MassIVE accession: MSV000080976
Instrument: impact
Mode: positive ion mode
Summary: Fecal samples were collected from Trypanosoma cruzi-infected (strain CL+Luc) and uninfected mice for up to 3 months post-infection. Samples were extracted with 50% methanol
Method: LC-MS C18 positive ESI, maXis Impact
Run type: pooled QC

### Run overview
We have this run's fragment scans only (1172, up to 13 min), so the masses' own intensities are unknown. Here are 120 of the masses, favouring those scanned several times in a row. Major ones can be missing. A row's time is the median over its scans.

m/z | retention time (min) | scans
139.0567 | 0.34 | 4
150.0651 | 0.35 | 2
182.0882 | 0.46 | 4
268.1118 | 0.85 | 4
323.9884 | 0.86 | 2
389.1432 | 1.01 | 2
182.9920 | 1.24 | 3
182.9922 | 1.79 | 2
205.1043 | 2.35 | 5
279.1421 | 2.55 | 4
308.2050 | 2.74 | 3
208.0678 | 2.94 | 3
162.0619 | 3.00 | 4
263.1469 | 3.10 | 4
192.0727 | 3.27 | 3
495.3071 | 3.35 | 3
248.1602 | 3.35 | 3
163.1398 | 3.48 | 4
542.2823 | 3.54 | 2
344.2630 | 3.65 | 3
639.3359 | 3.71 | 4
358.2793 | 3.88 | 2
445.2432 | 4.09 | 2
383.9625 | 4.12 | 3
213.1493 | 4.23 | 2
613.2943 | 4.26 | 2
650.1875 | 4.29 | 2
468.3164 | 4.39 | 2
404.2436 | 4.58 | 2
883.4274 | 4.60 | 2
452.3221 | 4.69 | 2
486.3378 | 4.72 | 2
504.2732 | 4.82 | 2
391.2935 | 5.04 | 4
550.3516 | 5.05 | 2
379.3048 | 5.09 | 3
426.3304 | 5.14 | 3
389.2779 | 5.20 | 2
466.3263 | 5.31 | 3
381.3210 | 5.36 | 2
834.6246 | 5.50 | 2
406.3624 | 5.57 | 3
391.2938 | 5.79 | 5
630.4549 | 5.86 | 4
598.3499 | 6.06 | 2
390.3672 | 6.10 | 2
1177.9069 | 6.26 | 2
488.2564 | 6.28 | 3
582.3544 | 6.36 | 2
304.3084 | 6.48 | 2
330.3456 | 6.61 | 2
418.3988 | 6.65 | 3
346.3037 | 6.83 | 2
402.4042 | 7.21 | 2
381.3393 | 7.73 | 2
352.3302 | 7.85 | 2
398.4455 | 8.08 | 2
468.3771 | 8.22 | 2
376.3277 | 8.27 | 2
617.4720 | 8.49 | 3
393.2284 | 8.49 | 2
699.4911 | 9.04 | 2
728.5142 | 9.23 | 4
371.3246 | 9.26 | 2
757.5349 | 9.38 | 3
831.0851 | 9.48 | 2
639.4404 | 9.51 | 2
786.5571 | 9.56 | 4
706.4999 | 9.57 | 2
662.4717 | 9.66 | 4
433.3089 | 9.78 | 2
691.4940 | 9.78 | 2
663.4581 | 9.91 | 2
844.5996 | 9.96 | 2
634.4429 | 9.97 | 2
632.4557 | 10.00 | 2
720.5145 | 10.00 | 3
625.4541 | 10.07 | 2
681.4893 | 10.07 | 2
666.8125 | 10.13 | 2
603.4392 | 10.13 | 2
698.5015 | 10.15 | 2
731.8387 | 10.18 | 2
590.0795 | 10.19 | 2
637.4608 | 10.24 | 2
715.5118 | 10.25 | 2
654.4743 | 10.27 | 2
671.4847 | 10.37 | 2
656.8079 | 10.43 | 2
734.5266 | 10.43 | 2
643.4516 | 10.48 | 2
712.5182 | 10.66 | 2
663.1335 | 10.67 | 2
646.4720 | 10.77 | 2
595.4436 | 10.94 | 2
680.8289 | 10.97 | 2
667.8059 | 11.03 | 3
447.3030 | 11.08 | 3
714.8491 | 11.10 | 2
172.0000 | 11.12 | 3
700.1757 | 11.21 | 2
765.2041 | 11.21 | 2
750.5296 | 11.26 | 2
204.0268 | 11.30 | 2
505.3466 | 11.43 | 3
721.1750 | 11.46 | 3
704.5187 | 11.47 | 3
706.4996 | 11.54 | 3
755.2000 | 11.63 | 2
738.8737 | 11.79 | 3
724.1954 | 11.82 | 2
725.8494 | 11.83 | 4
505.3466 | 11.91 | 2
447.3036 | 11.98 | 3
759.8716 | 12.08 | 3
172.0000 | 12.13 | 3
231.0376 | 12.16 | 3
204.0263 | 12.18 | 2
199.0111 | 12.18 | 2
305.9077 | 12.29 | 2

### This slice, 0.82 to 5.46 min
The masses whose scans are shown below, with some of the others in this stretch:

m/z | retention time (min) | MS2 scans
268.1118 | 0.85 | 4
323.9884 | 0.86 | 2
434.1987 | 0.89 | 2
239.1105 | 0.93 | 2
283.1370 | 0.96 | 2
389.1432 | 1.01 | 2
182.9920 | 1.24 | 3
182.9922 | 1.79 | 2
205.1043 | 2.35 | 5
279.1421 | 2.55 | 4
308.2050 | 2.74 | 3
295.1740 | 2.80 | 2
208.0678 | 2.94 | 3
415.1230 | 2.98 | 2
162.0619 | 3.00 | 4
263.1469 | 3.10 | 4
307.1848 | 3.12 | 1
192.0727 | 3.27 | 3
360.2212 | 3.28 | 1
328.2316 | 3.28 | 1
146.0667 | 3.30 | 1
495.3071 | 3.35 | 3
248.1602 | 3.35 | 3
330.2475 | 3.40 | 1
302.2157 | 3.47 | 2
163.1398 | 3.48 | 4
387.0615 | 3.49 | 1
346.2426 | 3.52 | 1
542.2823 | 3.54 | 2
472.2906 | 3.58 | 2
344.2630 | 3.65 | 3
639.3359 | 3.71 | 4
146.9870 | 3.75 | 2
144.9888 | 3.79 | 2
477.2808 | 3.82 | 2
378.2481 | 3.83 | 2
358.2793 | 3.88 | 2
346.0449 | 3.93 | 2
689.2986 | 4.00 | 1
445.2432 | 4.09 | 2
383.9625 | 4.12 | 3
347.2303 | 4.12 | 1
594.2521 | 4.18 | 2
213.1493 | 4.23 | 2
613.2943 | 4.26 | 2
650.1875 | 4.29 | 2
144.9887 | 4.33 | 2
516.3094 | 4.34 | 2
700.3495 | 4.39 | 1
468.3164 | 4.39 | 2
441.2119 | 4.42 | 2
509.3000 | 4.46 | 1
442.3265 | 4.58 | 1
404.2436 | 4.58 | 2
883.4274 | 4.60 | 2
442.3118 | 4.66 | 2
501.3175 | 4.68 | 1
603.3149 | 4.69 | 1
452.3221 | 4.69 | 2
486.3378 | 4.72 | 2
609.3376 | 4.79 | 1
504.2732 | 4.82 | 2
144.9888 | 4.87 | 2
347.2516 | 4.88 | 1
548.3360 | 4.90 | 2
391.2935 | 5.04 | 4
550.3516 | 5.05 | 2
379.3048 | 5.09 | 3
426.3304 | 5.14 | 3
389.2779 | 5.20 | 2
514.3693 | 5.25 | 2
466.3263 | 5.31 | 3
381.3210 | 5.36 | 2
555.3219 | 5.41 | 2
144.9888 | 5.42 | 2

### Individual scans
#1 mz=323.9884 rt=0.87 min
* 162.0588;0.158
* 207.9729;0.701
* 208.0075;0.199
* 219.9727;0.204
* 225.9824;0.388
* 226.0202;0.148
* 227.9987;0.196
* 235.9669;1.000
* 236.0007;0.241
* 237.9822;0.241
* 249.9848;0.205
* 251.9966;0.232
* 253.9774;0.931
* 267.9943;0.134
Likely inorganic or metal-containing ion.

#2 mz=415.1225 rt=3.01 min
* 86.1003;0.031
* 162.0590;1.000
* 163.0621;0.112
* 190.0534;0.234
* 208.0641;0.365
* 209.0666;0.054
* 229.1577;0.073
Formula candidates: C14H27N2O8S2+, score 0.10.

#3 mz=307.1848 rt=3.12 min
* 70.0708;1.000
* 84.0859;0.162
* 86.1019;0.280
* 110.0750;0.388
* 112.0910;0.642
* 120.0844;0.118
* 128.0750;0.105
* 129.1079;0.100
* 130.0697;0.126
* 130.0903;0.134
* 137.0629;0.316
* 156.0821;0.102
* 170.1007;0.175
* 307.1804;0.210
Unassigned.

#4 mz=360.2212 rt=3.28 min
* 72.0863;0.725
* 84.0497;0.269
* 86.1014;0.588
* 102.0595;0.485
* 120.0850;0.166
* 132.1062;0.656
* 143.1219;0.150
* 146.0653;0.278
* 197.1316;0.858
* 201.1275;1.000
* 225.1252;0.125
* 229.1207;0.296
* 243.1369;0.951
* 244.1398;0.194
Ion formula probably C21H30NO4+. The call may need more than this one scan. Much of the strong signal is not assigned to this ion.

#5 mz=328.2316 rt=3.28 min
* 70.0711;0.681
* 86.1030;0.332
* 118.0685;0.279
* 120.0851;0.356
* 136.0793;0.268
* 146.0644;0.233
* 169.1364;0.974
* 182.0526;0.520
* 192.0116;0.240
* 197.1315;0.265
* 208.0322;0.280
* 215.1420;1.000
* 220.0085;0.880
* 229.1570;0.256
Ion formula probably C14H34NO7+. The call may need more than this one scan. Much of the strong signal is not assigned to this ion.

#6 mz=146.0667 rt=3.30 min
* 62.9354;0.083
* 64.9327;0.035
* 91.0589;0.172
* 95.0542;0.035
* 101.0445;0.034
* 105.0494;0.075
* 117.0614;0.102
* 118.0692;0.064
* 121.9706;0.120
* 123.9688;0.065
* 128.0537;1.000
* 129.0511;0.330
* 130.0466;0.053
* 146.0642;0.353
Fragment formulas: 128.0537 C6H10NS+, 118.0692 C5H12NS+, 91.0589 C4H11S+. Likely formula C6H11NOS ([M+H]+, ion C6H12NOS+).

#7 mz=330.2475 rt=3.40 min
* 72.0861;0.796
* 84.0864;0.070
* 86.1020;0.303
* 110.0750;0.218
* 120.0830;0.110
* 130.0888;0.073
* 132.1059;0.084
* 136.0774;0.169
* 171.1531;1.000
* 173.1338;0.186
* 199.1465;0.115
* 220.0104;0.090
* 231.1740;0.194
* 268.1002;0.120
Not annotated.

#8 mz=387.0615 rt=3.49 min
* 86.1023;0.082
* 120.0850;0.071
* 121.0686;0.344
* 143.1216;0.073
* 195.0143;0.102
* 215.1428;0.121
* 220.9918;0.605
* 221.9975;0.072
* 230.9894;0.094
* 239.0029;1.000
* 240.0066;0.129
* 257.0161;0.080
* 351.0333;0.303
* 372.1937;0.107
Formula candidates: C16H14F3N2O4S+, score 0.36; C13H15N4O8S+, score 0.19.

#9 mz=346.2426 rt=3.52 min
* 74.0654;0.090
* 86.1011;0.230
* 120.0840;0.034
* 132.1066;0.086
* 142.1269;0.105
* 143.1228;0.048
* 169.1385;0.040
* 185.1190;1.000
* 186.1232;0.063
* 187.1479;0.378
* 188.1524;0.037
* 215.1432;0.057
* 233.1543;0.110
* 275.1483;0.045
Formula candidates: C18H36NO3S+, score 0.49.

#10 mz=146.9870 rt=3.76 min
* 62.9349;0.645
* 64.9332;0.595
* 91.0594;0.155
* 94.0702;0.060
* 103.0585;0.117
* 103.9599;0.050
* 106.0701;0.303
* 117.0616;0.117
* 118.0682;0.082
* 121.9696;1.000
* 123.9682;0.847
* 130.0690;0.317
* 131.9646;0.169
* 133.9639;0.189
Likely inorganic or metal-containing ion.

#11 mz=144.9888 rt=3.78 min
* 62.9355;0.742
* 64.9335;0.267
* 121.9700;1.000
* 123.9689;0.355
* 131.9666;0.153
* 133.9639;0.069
Likely inorganic or metal-containing ion.

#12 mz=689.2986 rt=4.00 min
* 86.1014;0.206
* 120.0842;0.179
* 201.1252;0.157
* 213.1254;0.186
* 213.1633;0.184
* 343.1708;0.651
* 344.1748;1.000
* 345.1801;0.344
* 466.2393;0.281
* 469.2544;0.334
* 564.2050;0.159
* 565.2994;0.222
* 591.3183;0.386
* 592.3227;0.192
Mass differences fit H3PO4 to 591.3183.

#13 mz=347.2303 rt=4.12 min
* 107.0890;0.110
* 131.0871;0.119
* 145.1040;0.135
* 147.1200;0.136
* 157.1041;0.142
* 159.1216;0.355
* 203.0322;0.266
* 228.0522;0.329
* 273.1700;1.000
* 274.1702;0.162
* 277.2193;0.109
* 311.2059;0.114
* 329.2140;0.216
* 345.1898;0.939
No annotation.

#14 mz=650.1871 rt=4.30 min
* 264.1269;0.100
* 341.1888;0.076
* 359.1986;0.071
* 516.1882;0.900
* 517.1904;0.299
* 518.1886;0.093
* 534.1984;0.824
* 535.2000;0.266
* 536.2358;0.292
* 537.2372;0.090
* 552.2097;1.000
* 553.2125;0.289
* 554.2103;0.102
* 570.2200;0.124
Mass differences fit HPO3 to 570.2200, H3PO4 to 552.2097.

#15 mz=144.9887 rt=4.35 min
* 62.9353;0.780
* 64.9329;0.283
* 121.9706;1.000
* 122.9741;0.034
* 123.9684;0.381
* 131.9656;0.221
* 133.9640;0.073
Likely inorganic or metal-containing ion.

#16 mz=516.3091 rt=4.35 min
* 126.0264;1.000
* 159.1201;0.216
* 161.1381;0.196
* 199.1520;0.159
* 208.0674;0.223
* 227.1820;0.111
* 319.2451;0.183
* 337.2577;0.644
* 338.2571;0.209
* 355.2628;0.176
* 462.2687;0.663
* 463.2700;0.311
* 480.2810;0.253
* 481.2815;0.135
Unassigned.

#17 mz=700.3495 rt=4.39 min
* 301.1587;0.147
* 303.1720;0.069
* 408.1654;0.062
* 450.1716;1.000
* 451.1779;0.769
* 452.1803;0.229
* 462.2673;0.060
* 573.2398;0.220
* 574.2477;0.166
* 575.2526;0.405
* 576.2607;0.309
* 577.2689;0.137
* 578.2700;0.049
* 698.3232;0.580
Not annotated.

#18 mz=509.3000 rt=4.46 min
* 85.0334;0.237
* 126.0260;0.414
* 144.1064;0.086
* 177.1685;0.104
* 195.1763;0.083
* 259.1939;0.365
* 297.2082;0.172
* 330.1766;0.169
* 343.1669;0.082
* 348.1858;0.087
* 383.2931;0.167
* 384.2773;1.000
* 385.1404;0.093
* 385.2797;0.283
Ion formula probably C25H41N4O7+. The call may need more than this one scan.

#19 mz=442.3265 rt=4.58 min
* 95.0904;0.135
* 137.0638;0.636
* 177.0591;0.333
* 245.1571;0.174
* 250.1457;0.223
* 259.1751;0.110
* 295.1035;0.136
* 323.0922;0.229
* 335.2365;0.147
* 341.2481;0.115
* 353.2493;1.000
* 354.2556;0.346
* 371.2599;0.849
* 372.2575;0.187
No annotation.

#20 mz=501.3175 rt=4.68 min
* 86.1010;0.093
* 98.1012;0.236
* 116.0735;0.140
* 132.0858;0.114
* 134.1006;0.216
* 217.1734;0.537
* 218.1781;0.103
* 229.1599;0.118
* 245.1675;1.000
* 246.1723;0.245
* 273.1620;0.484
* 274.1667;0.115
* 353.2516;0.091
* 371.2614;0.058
Formula candidates: C29H45N2O3S+, score 0.12.

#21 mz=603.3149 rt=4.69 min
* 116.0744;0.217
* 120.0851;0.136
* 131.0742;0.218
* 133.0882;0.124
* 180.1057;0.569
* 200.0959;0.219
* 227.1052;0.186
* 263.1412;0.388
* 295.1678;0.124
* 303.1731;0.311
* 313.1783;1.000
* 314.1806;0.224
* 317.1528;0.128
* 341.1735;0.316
Ion formula probably C34H43N4O6+. This scan alone may not settle the call.

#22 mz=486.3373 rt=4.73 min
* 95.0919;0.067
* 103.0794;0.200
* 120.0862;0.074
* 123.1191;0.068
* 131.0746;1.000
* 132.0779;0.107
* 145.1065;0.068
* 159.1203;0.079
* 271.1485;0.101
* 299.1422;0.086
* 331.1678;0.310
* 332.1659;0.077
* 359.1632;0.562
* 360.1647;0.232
Unassigned.

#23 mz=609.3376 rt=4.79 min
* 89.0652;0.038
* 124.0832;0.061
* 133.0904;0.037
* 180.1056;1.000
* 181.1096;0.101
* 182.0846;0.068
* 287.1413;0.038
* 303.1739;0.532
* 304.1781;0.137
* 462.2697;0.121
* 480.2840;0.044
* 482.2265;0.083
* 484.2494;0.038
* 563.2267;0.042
Ion formula probably C33H45N4O7+.

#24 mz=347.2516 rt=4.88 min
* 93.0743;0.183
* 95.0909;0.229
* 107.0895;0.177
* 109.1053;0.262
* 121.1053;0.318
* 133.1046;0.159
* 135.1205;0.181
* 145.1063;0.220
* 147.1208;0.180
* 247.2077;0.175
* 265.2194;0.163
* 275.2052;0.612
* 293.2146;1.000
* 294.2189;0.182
Not annotated.

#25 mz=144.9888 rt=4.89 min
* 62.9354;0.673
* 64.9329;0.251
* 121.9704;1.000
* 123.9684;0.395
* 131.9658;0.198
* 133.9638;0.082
Likely inorganic or metal-containing ion.

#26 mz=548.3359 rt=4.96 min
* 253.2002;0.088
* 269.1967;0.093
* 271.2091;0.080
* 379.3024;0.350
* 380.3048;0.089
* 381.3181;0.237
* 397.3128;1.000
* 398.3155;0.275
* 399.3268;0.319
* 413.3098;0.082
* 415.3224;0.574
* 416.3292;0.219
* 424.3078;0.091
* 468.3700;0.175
Peaks explained: 468.3700 C27H50NO5+, 424.3078 C24H42NO5+, 416.3292 C23H47NO3P+. Ion formula probably C27H51NO8P+.

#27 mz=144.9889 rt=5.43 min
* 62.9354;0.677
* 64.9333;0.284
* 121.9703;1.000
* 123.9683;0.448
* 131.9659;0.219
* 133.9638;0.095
Likely inorganic or metal-containing ion.

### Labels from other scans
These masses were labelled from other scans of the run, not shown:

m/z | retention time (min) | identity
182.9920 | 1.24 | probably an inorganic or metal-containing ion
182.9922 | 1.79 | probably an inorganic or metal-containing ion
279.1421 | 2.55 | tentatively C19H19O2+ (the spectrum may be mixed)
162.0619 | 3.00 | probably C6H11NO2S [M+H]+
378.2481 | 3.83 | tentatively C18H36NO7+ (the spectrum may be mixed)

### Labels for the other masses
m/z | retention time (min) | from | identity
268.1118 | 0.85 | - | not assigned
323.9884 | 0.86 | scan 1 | probably an inorganic or metal-containing ion
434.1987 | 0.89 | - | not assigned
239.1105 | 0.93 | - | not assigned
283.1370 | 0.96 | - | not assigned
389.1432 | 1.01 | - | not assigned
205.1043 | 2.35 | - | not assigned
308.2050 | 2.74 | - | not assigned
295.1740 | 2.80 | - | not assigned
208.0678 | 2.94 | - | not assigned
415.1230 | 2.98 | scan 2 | not assigned
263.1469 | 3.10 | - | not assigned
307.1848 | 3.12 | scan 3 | not assigned
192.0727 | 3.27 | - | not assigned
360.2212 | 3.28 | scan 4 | tentatively C21H30NO4+ (the spectrum may be mixed)
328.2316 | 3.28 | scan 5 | tentatively C14H34NO7+ (the spectrum may be mixed)
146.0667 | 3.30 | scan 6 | probably C6H11NOS [M+H]+
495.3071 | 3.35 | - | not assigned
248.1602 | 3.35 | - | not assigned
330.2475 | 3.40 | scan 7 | not assigned
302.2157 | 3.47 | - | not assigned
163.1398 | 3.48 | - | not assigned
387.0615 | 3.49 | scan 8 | not assigned
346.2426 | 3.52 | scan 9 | not assigned
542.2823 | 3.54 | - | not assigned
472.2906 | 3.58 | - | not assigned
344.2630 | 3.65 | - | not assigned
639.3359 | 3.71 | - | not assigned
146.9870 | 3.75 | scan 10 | probably an inorganic or metal-containing ion
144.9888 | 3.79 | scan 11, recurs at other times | probably an inorganic or metal-containing ion (perhaps background, or a peak's tail)
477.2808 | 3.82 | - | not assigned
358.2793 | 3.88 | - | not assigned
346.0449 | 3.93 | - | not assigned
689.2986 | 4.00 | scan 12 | not assigned
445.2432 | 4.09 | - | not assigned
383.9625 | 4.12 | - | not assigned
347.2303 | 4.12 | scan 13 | not assigned
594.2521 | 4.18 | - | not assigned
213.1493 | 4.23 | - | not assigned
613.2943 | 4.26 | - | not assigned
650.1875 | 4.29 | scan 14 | not assigned
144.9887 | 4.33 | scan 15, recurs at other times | probably an inorganic or metal-containing ion (perhaps background, or a peak's tail)
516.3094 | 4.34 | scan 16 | not assigned
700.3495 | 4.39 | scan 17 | not assigned
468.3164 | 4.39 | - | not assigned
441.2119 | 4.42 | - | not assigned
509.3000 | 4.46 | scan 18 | tentatively C25H41N4O7+
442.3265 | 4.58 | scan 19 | not assigned
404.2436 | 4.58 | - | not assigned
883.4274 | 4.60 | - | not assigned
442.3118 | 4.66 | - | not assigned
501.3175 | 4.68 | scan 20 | not assigned
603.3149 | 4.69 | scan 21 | tentatively C34H43N4O6+
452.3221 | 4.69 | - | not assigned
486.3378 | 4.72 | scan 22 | not assigned
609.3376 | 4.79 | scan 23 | tentatively C33H45N4O7+
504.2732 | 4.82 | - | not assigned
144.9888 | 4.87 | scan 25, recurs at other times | probably an inorganic or metal-containing ion (perhaps background, or a peak's tail)
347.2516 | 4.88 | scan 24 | not assigned
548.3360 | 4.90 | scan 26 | tentatively C27H51NO8P+
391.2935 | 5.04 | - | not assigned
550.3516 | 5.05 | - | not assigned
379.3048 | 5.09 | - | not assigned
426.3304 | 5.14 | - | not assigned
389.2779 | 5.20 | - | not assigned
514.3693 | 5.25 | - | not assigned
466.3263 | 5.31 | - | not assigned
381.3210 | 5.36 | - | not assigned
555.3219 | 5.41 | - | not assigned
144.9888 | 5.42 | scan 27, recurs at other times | probably an inorganic or metal-containing ion (perhaps background, or a peak's tail)